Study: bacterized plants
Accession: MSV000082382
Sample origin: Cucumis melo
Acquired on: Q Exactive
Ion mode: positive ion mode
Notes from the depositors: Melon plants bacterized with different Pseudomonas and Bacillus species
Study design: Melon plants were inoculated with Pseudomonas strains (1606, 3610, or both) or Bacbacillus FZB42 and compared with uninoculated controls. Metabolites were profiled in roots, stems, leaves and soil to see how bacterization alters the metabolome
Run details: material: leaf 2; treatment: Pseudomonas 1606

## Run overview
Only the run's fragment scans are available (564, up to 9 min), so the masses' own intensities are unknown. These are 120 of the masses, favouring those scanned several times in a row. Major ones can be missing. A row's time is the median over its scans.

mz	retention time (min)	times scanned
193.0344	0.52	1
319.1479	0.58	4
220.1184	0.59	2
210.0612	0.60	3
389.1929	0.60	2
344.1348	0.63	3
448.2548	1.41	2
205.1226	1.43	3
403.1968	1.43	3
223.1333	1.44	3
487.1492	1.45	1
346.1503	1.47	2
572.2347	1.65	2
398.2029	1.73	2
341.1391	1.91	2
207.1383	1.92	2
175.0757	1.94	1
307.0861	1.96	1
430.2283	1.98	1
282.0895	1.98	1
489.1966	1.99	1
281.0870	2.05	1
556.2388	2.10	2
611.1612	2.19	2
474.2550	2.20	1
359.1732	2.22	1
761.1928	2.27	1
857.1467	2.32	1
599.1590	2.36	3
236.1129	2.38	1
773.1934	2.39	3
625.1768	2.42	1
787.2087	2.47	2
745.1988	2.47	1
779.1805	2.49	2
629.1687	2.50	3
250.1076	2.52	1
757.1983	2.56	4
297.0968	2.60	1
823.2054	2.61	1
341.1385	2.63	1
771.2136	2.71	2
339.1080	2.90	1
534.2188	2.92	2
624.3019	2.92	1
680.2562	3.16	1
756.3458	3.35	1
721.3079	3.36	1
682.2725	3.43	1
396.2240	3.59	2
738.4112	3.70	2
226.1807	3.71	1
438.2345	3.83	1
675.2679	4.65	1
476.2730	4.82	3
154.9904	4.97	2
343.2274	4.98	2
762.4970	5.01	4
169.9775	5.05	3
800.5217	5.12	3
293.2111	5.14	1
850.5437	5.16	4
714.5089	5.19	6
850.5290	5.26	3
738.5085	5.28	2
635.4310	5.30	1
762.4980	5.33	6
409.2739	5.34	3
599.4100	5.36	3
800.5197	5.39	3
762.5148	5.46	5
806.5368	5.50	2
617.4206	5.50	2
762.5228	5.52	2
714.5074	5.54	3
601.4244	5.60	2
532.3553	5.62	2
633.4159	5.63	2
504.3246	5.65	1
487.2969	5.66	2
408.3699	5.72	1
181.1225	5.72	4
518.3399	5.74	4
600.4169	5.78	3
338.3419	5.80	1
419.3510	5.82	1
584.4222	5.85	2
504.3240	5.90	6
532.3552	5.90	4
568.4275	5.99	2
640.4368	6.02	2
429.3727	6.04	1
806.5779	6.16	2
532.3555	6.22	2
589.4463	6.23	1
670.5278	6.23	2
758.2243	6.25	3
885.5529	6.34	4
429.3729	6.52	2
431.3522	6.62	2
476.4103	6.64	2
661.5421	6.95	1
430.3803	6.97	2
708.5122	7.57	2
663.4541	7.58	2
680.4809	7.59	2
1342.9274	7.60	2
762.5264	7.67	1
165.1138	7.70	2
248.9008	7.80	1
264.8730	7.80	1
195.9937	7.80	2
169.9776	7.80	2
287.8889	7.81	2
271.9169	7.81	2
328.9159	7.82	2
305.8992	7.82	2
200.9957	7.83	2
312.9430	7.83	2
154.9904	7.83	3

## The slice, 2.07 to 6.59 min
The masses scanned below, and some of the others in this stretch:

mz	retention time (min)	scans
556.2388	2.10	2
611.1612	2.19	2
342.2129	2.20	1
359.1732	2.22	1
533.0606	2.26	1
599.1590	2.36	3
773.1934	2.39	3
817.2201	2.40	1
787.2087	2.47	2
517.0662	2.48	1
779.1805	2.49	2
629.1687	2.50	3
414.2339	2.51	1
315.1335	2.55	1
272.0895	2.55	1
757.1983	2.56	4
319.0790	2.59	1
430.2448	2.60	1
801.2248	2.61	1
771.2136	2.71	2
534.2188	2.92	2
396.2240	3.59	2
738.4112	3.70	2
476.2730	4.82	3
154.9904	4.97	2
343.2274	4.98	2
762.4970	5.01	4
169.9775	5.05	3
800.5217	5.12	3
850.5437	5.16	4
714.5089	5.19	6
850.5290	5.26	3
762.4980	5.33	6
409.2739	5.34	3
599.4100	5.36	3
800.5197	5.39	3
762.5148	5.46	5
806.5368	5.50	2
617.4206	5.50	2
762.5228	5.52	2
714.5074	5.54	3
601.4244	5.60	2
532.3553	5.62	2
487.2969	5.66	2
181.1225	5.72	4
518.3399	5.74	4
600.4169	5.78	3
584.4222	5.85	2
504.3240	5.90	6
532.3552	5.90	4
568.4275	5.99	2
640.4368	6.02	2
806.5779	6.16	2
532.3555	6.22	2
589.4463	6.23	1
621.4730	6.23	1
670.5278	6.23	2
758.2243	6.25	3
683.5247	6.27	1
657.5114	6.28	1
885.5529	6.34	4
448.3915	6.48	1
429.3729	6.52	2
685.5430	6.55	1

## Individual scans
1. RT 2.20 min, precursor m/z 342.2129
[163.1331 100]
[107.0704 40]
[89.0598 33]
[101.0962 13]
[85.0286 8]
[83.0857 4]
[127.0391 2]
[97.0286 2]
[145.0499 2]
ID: Likely CCCCOCCOCCOC1OC(CO)C(O)C(O)C1O or a close isomer (C14H28O8, [M+NH4]+). Estimated probability 0.74.
Peaks: 85.0286 = C4H5O2+; 89.0598 = C4H9O2+; 101.0962 = C6H13O+; 107.0704 = C4H11O3+; 163.1331 = C8H19O3+

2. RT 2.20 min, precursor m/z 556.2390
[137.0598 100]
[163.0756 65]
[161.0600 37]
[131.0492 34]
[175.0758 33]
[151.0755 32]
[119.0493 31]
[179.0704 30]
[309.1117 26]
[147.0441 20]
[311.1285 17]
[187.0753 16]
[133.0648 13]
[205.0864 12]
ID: Tentatively COc1cc(C(OC2OC(CO)C(O)C(O)C2O)C(CO)Oc2ccc(C=CCO)cc2OC)ccc1O or a related isomer (C26H34O12, [M+NH4]+). Estimated probability 0.53.
Peaks: 119.0493 = C8H7O+; 131.0492 = C9H7O+; 133.0648 = C9H9O+; 137.0598 = C8H9O2+; 147.0441 = C9H7O2+; 151.0755 = C9H11O2+; 161.0600 = C10H9O2+; 163.0756 = C10H11O2+; 175.0758 = C11H11O2+; 179.0704 = C10H11O3+; 187.0753 = C12H11O2+; 205.0864 = C12H13O3+

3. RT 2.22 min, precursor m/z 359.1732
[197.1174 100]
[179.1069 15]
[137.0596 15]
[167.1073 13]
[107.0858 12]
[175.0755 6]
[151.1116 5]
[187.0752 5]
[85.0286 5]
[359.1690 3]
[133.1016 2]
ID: Tentative formulas, best first: C18H23N4O4+ 0.09. By mass alone: 167.1073 C10H15O2+, 107.0858 C8H11+.

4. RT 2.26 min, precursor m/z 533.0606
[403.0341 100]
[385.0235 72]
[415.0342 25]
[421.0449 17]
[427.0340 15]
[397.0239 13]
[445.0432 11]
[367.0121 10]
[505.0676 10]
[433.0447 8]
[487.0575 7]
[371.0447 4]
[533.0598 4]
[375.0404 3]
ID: Tentative formulas, best first: C20H23O13P2+ 0.14.

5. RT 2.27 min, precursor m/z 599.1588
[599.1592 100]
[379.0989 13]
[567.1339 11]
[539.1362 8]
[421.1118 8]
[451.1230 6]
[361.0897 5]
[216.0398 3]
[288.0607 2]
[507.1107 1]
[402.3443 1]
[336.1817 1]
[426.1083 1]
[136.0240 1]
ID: Ion C24H32NaO16+, likely [M+Na]+ of C24H32O16; structure open. Estimated probability 0.86.
Peaks: 216.0398 = C10H9NaO4+•; 288.0607 = C13H13NaO6+•; 361.0897 = C16H18NaO8+; 379.0989 = C16H20NaO9+; 507.1107 = C21H24NaO13+; 539.1362 = C22H28NaO14+; 567.1339 = C23H28NaO15+; 599.1592 = C24H32NaO16+ precursor

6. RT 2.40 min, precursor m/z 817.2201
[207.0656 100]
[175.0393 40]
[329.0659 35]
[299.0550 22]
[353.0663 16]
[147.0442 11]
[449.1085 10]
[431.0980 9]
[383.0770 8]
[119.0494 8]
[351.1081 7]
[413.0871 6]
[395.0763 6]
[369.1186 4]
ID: Tentatively 7-O-(6-sinapoylglucosyl)isoorientin, COc1cc(C=CC(=O)OCC2OC(Oc3cc4oc(-c5ccc(O)c(O)c5)cc(=O)c4c(O)c3C3OC(CO)C(O)C(O)C3O)C(O)C(O)C2O)cc(OC)c1O or a related isomer (C38H40O20, [M+H]+). Estimated probability 0.53.
Peaks: 119.0494 = C8H7O+; 147.0442 = C9H7O2+; 175.0393 = C10H7O3+; 207.0656 = C11H11O4+; 299.0550 = C16H11O6+; 329.0659 = C17H13O7+; 351.1081 = C17H19O8+; 353.0663 = C19H13O7+; 383.0770 = C20H15O8+; 395.0763 = C21H15O8+; 413.0871 = C21H17O9+; 431.0980 = C21H19O10+; 449.1085 = C21H21O11+
Possible structures for C38H40O20 [M+H]+ (probability): 7-O-(6-sinapoylglucosyl)isoorientin, COc1cc(C=CC(=O)OCC2OC(Oc3cc4oc(-c5ccc(O)c(O)c5)cc(=O)c4c(O)c3C3OC(CO)C(O)C(O)C3O)C(O)C(O)C2O)cc(OC)c1O: 0.27; other: 0.73

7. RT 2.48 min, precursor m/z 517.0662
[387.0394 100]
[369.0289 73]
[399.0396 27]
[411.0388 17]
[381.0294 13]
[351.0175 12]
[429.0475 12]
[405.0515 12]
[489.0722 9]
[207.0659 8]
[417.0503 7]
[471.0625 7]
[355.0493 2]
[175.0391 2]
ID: Tentative formulas, best first: C20H23O12P2+ 0.20.

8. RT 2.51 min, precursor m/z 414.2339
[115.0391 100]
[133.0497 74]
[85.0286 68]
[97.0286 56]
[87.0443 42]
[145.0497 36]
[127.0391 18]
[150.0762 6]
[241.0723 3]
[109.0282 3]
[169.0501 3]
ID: Tentatively hexyl 6-O-pentopyranosylhexopyranoside, CCCCCCOC1OC(COC2OCC(O)C(O)C2O)C(O)C(O)C1O or a related isomer (C17H32O10, [M+NH4]+). Estimated probability 0.57. Likely class: Fatty Acyls.
Peaks: 85.0286 = C4H5O2+; 87.0443 = C4H7O2+; 97.0286 = C5H5O2+; 115.0391 = C5H7O3+; 127.0391 = C6H7O3+; 133.0497 = C5H9O4+; 145.0497 = C6H9O4+; 150.0762 = C5H12NO4+

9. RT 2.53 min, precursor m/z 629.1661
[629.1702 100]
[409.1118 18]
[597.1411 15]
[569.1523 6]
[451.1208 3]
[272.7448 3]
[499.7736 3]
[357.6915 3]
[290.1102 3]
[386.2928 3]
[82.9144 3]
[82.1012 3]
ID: Tentative composition C25H34NaO17+. Estimated probability 0.67.
Peaks: 290.1102 = C23H14+•; 451.1208 = C19H24NaO11+; 569.1523 = C25H29O15+; 597.1411 = C24H30NaO16+; 629.1702 = C25H34NaO17+ precursor

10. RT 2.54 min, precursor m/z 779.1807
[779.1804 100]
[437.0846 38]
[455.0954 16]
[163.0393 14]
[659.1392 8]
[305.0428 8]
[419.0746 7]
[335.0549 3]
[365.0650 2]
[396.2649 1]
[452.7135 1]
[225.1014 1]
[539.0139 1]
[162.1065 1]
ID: Tentatively Isovitexin 7-O-(6'''-caffeoyl)-glucopyranoside, O=C(C=Cc1ccc(O)c(O)c1)OCC1OC(Oc2cc3oc(-c4ccc(O)cc4)cc(=O)c3c(O)c2C2OC(CO)C(O)C(O)C2O)C(O)C(O)C1O or a related isomer (C36H36O18, [M+Na]+). Estimated probability 0.53.
Peaks: 163.0393 = C9H7O3+; 305.0428 = C16H10NaO5+; 335.0549 = C19H11O6+; 437.0846 = C21H18NaO9+; 455.0954 = C21H20NaO10+; 779.1804 = C36H36NaO18+ precursor
Possible structures for C36H36O18 [M+Na]+ (probability): Isovitexin 7-O-(6'''-caffeoyl)-glucopyranoside, O=C(C=Cc1ccc(O)c(O)c1)OCC1OC(Oc2cc3oc(-c4ccc(O)cc4)cc(=O)c3c(O)c2C2OC(CO)C(O)C(O)C2O)C(O)C(O)C1O: 0.13; O=C(C=Cc1ccc(O)c(O)c1)OCC1OC(OC2C(c3c(O)cc4oc(-c5ccc(O)cc5)cc(=O)c4c3O)OC(CO)C(O)C2O)C(O)C(O)C1O: 0.06; other: 0.81

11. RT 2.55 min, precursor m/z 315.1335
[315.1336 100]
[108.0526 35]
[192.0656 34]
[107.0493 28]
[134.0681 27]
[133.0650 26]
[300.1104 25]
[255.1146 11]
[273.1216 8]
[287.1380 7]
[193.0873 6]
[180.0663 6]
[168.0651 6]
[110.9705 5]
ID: Tentative composition C17H19N2O4+. Estimated probability 0.64.
Peaks: 107.0493 = C7H7O+; 133.0650 = C9H9O+; 168.0651 = C8H10NO3+; 180.0663 = C9H10NO3+; 192.0656 = C10H10NO3+; 287.1380 = C16H19N2O3+; 300.1104 = C16H16N2O4+•; 315.1336 = C17H19N2O4+ precursor

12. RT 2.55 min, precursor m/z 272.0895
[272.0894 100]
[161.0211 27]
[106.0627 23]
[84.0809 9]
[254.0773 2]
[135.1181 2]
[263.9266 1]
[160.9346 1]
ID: Ion C13H15NNaO4+, likely [M+Na]+ of C13H15NO4; structure open. Estimated probability 0.78.
Peaks: 84.0809 = C5H10N+; 106.0627 = C5H9NNa+; 161.0211 = C7H6NaO3+; 272.0894 = C13H15NNaO4+ precursor
Possible structures for C13H15NO4 [M+Na]+ (probability): 1-(3-hydroxybenzoyl)piperidine-2-carboxylic acid, O=C(O)C1CCCCN1C(=O)c1cccc(O)c1: 0.17; other: 0.83

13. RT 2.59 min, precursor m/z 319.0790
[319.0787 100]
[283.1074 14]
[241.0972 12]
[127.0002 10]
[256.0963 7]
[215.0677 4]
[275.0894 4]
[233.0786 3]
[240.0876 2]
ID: Composition C14H16NaO7+; not identified further. This ion alone may not settle the call.

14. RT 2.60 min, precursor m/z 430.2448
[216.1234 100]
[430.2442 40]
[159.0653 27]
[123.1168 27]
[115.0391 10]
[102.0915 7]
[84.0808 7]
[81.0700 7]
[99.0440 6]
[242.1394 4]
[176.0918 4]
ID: [M+H]+ of C21H35NO8, probably COC(=O)CCC(=O)OCCN1C(C)(C)CC(OC(=O)CCC(=O)OC)CC1(C)C. Estimated probability 0.78.
Peaks: 81.0700 = C6H9+; 84.0808 = C5H10N+ tetrahydropyridinium (piperidine type); 99.0440 = C5H7O2+; 102.0915 = C5H12NO+; 115.0391 = C5H7O3+ (piece *C(=O)CCC(=O)OC); 123.1168 = C9H15+; 159.0653 = C7H11O4+ (piece *CCOC(=O)CCC(=O)OC); 216.1234 = C10H18NO4+; 430.2442 = C21H36NO8+ precursor
Possible structures for C21H35NO8 [M+H]+ (probability): COC(=O)CCC(=O)OCCN1C(C)(C)CC(OC(=O)CCC(=O)OC)CC1(C)C: 0.78; other: 0.22

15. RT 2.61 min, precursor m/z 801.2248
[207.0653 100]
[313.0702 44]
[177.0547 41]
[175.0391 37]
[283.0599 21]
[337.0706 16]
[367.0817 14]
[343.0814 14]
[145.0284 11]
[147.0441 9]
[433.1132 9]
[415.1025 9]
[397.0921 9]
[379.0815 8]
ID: Tentatively 6'''-O-Sinapoylsaponarin, COc1cc(C=CC(=O)OCC2OC(Oc3cc4oc(-c5ccc(O)cc5)cc(=O)c4c(O)c3C3OC(CO)C(O)C(O)C3O)C(O)C(O)C2O)cc(OC)c1O or a related isomer (C38H40O19, [M+H]+). Estimated probability 0.52.
Peaks: 145.0284 = C9H5O2+; 147.0441 = C9H7O2+; 175.0391 = C10H7O3+; 177.0547 = C10H9O3+; 207.0653 = C11H11O4+; 283.0599 = C16H11O5+; 313.0702 = C17H13O6+; 337.0706 = C19H13O6+; 343.0814 = C18H15O7+; 367.0817 = C20H15O7+; 379.0815 = C21H15O7+; 397.0921 = C21H17O8+; 415.1025 = C21H19O9+; 433.1132 = C21H21O10+
Possible structures for C38H40O19 [M+H]+ (probability): 6'''-O-Sinapoylsaponarin, COc1cc(C=CC(=O)OCC2OC(Oc3cc4oc(-c5ccc(O)cc5)cc(=O)c4c(O)c3C3OC(CO)C(O)C(O)C3O)C(O)C(O)C2O)cc(OC)c1O: 0.15; 2''-O-(6-sinapoylglucosyl)isovitexin, COc1cc(C=CC(=O)OCC2OC(OC3C(c4c(O)cc5oc(-c6ccc(O)cc6)cc(=O)c5c4O)OC(CO)C(O)C3O)C(O)C(O)C2O)cc(OC)c1O: 0.09; other: 0.76

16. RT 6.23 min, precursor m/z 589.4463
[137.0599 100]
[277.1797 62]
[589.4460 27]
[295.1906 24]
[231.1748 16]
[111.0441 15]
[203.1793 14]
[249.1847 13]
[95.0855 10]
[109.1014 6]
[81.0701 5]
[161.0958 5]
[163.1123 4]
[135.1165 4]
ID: Tentative formulas, best first: C36H61O6+ 0.86. Assuming C36H61O6+: assigned ions: 295.1906 C17H27O4+, 277.1797 C17H25O3+, 249.1847 C16H25O2+, 231.1748 C16H23O+, 203.1793 C15H23+, 163.1123 C11H15O+, 161.0958 C11H13O+, 137.0599 C8H9O2+, 135.1165 C10H15+, 111.0441 C6H7O2+, 109.1014 C8H13+, 95.0855 C7H11+, 81.0701 C6H9+.

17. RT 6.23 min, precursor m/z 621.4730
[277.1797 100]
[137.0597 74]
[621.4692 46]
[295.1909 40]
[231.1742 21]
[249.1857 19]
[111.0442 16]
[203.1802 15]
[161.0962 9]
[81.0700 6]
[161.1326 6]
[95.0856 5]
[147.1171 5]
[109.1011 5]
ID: Tentative composition C37H65O7+. Estimated probability 0.64.
Peaks: 81.0700 = C6H9+; 95.0856 = C7H11+; 109.1011 = C8H13+; 111.0442 = C6H7O2+; 137.0597 = C8H9O2+; 147.1171 = C11H15+; 161.0962 = C11H13O+; 161.1326 = C12H17+; 203.1802 = C15H23+; 231.1742 = C16H23O+; 249.1857 = C16H25O2+; 277.1797 = C17H25O3+; 295.1909 = C17H27O4+; 621.4692 = C37H65O7+ precursor

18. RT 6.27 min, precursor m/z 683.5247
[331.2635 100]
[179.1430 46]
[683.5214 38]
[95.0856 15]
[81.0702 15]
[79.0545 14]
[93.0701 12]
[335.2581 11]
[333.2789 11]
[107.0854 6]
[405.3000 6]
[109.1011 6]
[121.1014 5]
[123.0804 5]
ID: Tentative formulas, best first: C43H71O6+ 0.78. The first would be C43H70O6 as [M+H]+. Assuming C43H71O6+: peaks explained: 405.3000 C25H41O4+, 335.2581 C21H35O3+, 333.2789 C22H37O2+, 331.2635 C22H35O2+, 179.1430 C12H19O+, 123.0804 C8H11O+, 121.1014 C9H13+, 109.1011 C8H13+, 107.0854 C8H11+, 95.0856 C7H11+, 93.0701 C7H9+, 81.0702 C6H9+, 79.0545 C6H7+.

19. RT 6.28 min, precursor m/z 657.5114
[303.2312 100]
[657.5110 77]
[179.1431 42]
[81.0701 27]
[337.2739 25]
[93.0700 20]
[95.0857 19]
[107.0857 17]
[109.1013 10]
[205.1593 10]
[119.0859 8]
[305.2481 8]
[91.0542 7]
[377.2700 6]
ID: Tentative composition C37H70NO8+. The selected precursor is its M+1 isotope peak. Estimated probability 0.73.

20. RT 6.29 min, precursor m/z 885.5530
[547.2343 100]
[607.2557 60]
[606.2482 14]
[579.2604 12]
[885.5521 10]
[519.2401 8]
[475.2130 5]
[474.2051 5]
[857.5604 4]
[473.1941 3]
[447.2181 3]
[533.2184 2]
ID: Tentatively Pheophytin-b, C=Cc1c(C)c2cc3nc(c4c5[nH]c(cc6nc(cc1[nH]2)C(C=O)=C6CC)c(C)c5C(=O)C4C(=O)OC)C(CCC(=O)OCC=C(C)CCCC(C)CCCC(C)CCCC(C)C)C3C or a related isomer (C55H72N4O6, [M+H]+). Estimated probability 0.66.
Peaks: 519.2401 = C32H31N4O3+; 547.2343 = C33H31N4O4+; 579.2604 = C34H35N4O5+; 606.2482 = C35H34N4O6+•; 607.2557 = C35H35N4O6+; 885.5521 = C55H73N4O6+ precursor

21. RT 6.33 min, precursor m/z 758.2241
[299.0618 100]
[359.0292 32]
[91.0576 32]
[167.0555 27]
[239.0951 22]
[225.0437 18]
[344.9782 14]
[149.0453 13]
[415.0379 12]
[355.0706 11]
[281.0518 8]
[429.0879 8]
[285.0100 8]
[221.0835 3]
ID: Reads as siloxane background ion. Estimated probability 0.95.

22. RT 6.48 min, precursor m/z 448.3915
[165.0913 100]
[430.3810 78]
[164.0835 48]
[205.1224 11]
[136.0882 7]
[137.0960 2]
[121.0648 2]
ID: Tentative formulas, best first: C27H50N3O2+ 0.74. The first would be C27H49N3O2 as [M+H]+. Assuming C27H50N3O2+: fragment formulas: 430.3810 C27H48N3O+, 205.1224 C13H17O2+, 165.0913 C10H13O2+. Mass differences fit H2O to 430.3810.

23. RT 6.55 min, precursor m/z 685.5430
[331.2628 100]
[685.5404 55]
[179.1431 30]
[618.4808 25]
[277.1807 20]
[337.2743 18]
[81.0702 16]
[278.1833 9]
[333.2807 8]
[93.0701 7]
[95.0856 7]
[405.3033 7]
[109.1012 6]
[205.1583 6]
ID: Tentative composition C39H74NO8+. The selected precursor is its M+1 isotope peak. Estimated probability 0.54.

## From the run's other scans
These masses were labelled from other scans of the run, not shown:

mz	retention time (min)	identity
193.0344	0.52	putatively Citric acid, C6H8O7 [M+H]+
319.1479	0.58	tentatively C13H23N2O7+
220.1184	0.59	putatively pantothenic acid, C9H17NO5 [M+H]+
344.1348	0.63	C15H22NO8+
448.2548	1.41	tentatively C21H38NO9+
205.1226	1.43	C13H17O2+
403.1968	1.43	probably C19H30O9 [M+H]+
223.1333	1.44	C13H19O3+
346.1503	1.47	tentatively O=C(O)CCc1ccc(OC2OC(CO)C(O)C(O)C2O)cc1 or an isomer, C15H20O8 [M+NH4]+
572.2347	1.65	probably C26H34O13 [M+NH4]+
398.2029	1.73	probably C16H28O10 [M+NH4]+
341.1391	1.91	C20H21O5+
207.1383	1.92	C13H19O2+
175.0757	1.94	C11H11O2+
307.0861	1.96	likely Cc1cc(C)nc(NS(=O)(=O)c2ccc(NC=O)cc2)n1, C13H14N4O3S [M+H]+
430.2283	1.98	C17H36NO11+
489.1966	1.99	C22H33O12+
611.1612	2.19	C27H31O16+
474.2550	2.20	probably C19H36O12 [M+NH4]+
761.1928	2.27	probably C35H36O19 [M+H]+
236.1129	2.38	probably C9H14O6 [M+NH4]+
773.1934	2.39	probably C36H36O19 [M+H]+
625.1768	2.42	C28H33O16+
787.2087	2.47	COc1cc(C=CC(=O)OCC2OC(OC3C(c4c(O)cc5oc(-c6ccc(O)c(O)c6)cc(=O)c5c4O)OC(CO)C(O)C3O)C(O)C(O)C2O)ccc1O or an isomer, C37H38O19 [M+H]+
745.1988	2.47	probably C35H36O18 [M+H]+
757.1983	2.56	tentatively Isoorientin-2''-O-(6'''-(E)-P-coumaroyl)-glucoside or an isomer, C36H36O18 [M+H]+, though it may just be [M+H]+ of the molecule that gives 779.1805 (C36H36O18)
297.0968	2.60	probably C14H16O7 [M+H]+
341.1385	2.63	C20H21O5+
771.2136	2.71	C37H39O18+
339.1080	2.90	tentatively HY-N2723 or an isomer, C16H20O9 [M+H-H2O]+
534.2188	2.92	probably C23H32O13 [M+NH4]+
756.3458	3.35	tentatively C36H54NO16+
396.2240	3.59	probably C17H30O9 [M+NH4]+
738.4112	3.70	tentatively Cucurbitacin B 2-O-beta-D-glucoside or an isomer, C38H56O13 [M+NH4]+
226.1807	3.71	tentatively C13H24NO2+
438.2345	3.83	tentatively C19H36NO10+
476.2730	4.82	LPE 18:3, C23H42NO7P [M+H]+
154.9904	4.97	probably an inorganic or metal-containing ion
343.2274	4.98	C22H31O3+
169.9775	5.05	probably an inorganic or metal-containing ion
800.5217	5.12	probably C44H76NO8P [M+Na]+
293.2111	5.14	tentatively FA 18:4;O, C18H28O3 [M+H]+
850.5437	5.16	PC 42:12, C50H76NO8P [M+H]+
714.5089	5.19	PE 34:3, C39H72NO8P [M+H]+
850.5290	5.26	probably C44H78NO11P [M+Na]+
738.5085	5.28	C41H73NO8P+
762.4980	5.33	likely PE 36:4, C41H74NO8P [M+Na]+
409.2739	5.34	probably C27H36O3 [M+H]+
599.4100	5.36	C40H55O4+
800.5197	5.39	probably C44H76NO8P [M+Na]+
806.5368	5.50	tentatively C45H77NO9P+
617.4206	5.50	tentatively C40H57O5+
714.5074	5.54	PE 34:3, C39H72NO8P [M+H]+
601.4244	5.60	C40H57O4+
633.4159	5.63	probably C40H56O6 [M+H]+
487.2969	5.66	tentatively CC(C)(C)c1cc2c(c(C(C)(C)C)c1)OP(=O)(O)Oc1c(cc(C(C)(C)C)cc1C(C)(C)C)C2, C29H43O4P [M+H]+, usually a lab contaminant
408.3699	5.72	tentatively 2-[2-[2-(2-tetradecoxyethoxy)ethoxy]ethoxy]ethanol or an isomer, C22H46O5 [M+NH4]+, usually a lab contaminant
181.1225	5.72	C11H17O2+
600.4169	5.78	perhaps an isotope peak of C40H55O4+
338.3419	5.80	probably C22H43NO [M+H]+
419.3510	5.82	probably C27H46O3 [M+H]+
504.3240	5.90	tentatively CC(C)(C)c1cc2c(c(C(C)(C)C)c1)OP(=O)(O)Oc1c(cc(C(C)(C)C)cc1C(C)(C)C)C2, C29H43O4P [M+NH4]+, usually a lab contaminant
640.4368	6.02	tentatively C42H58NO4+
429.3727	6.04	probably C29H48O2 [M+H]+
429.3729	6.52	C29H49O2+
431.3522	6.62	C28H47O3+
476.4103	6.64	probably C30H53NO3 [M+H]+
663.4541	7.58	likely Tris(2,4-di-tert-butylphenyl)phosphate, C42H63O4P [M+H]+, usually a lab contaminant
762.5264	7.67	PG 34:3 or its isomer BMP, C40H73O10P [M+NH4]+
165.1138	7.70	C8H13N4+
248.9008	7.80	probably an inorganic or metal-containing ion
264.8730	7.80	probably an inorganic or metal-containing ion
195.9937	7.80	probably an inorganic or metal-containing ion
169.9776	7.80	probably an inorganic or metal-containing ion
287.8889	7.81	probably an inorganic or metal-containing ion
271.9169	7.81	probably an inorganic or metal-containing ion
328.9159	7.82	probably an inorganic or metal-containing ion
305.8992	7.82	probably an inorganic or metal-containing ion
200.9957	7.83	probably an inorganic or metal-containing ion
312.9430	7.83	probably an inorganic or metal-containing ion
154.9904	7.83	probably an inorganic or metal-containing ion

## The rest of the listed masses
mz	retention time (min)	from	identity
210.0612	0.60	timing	probably [M+NH4]+ of the molecule that gives 193.0344 (putatively Citric acid)
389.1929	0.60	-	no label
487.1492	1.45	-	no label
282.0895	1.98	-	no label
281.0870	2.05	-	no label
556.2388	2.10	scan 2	tentatively COc1cc(C(OC2OC(CO)C(O)C(O)C2O)C(CO)Oc2ccc(C=CCO)cc2OC)ccc1O or an isomer, C26H34O12 [M+NH4]+
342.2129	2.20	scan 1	likely CCCCOCCOCCOC1OC(CO)C(O)C(O)C1O or an isomer, C14H28O8 [M+NH4]+, usually a lab contaminant
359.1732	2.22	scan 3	no label
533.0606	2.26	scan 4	no label
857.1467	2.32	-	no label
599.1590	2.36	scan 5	probably C24H32O16 [M+Na]+
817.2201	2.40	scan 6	tentatively 7-O-(6-sinapoylglucosyl)isoorientin or an isomer, C38H40O20 [M+H]+
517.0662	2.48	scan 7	no label
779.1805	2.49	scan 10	tentatively Isovitexin 7-O-(6'''-caffeoyl)-glucopyranoside or an isomer, C36H36O18 [M+Na]+
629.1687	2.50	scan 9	tentatively C25H34NaO17+
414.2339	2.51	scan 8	tentatively hexyl 6-O-pentopyranosylhexopyranoside or an isomer, C17H32O10 [M+NH4]+
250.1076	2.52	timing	probably [M+H]+ of the molecule that gives 272.0895 (C13H15NO4)
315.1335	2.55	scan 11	tentatively C17H19N2O4+
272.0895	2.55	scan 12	probably C13H15NO4 [M+Na]+
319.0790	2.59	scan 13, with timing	probably [M+Na]+ of the molecule that gives 297.0968 (C14H16O7)
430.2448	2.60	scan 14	likely COC(=O)CCC(=O)OCCN1C(C)(C)CC(OC(=O)CCC(=O)OC)CC1(C)C, C21H35NO8 [M+H]+, usually a lab contaminant
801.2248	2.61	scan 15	tentatively 6'''-O-Sinapoylsaponarin or an isomer, C38H40O19 [M+H]+
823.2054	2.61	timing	probably [M+Na]+ of the molecule that gives 801.2248 (tentatively 6'''-O-Sinapoylsaponarin or an isomer)
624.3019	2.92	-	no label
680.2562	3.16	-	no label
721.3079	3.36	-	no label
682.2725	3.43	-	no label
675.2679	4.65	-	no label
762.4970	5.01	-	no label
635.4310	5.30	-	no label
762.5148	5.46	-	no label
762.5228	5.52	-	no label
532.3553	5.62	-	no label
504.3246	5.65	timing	probably [M+NH4]+ of the molecule that gives 487.2969 (C29H43O4P), usually a lab contaminant
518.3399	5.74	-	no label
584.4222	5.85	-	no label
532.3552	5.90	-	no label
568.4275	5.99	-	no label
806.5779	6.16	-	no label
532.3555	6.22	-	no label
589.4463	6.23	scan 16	no label
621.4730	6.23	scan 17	tentatively C37H65O7+
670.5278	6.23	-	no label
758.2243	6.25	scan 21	probably a siloxane background ion
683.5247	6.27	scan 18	no label
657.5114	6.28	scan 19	perhaps an isotope peak of C37H70NO8+
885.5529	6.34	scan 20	tentatively Pheophytin-b or an isomer, C55H72N4O6 [M+H]+
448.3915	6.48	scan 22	no label
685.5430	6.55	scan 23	perhaps an isotope peak of C39H74NO8+
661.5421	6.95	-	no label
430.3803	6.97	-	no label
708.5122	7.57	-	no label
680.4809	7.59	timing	probably [M+NH4]+ of the molecule that gives 663.4541 (likely Tris(2,4-di-tert-butylphenyl)phosphate), usually a lab contaminant
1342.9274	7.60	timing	probably [2M+NH4]+ of the molecule that gives 663.4541 (likely Tris(2,4-di-tert-butylphenyl)phosphate), usually a lab contaminant

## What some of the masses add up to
- At 0.52 min, 2 masses probably come from one molecule, putatively Citric acid (C6H8O7): 193.0344 [M+H]+ and 210.0612 [M+NH4]+.
- At 2.55 min, 2 masses probably come from one molecule, C13H15NO4: 272.0895 [M+Na]+ and 250.1076 [M+H]+.
- At 2.60 min, 2 masses probably come from one molecule, C14H16O7: 297.0968 [M+H]+ and 319.0790 [M+Na]+.
- At 2.61 min, 2 masses probably come from one molecule, tentatively 6'''-O-Sinapoylsaponarin or an isomer (C38H40O19): 801.2248 [M+H]+ and 823.2054 [M+Na]+.
- At 5.66 min, 2 masses probably come from one molecule, tentatively CC(C)(C)c1cc2c(c(C(C)(C)C)c1)OP(=O)(O)Oc1c(cc(C(C)(C)C)cc1C(C)(C)C)C2 (C29H43O4P), usually a lab contaminant: 487.2969 [M+H]+ and 504.3246 [M+NH4]+.
- At 7.58 min, 3 masses probably come from one molecule, likely Tris(2,4-di-tert-butylphenyl)phosphate (C42H63O4P), usually a lab contaminant: 663.4541 [M+H]+, 680.4809 [M+NH4]+ and 1342.9274 [2M+NH4]+.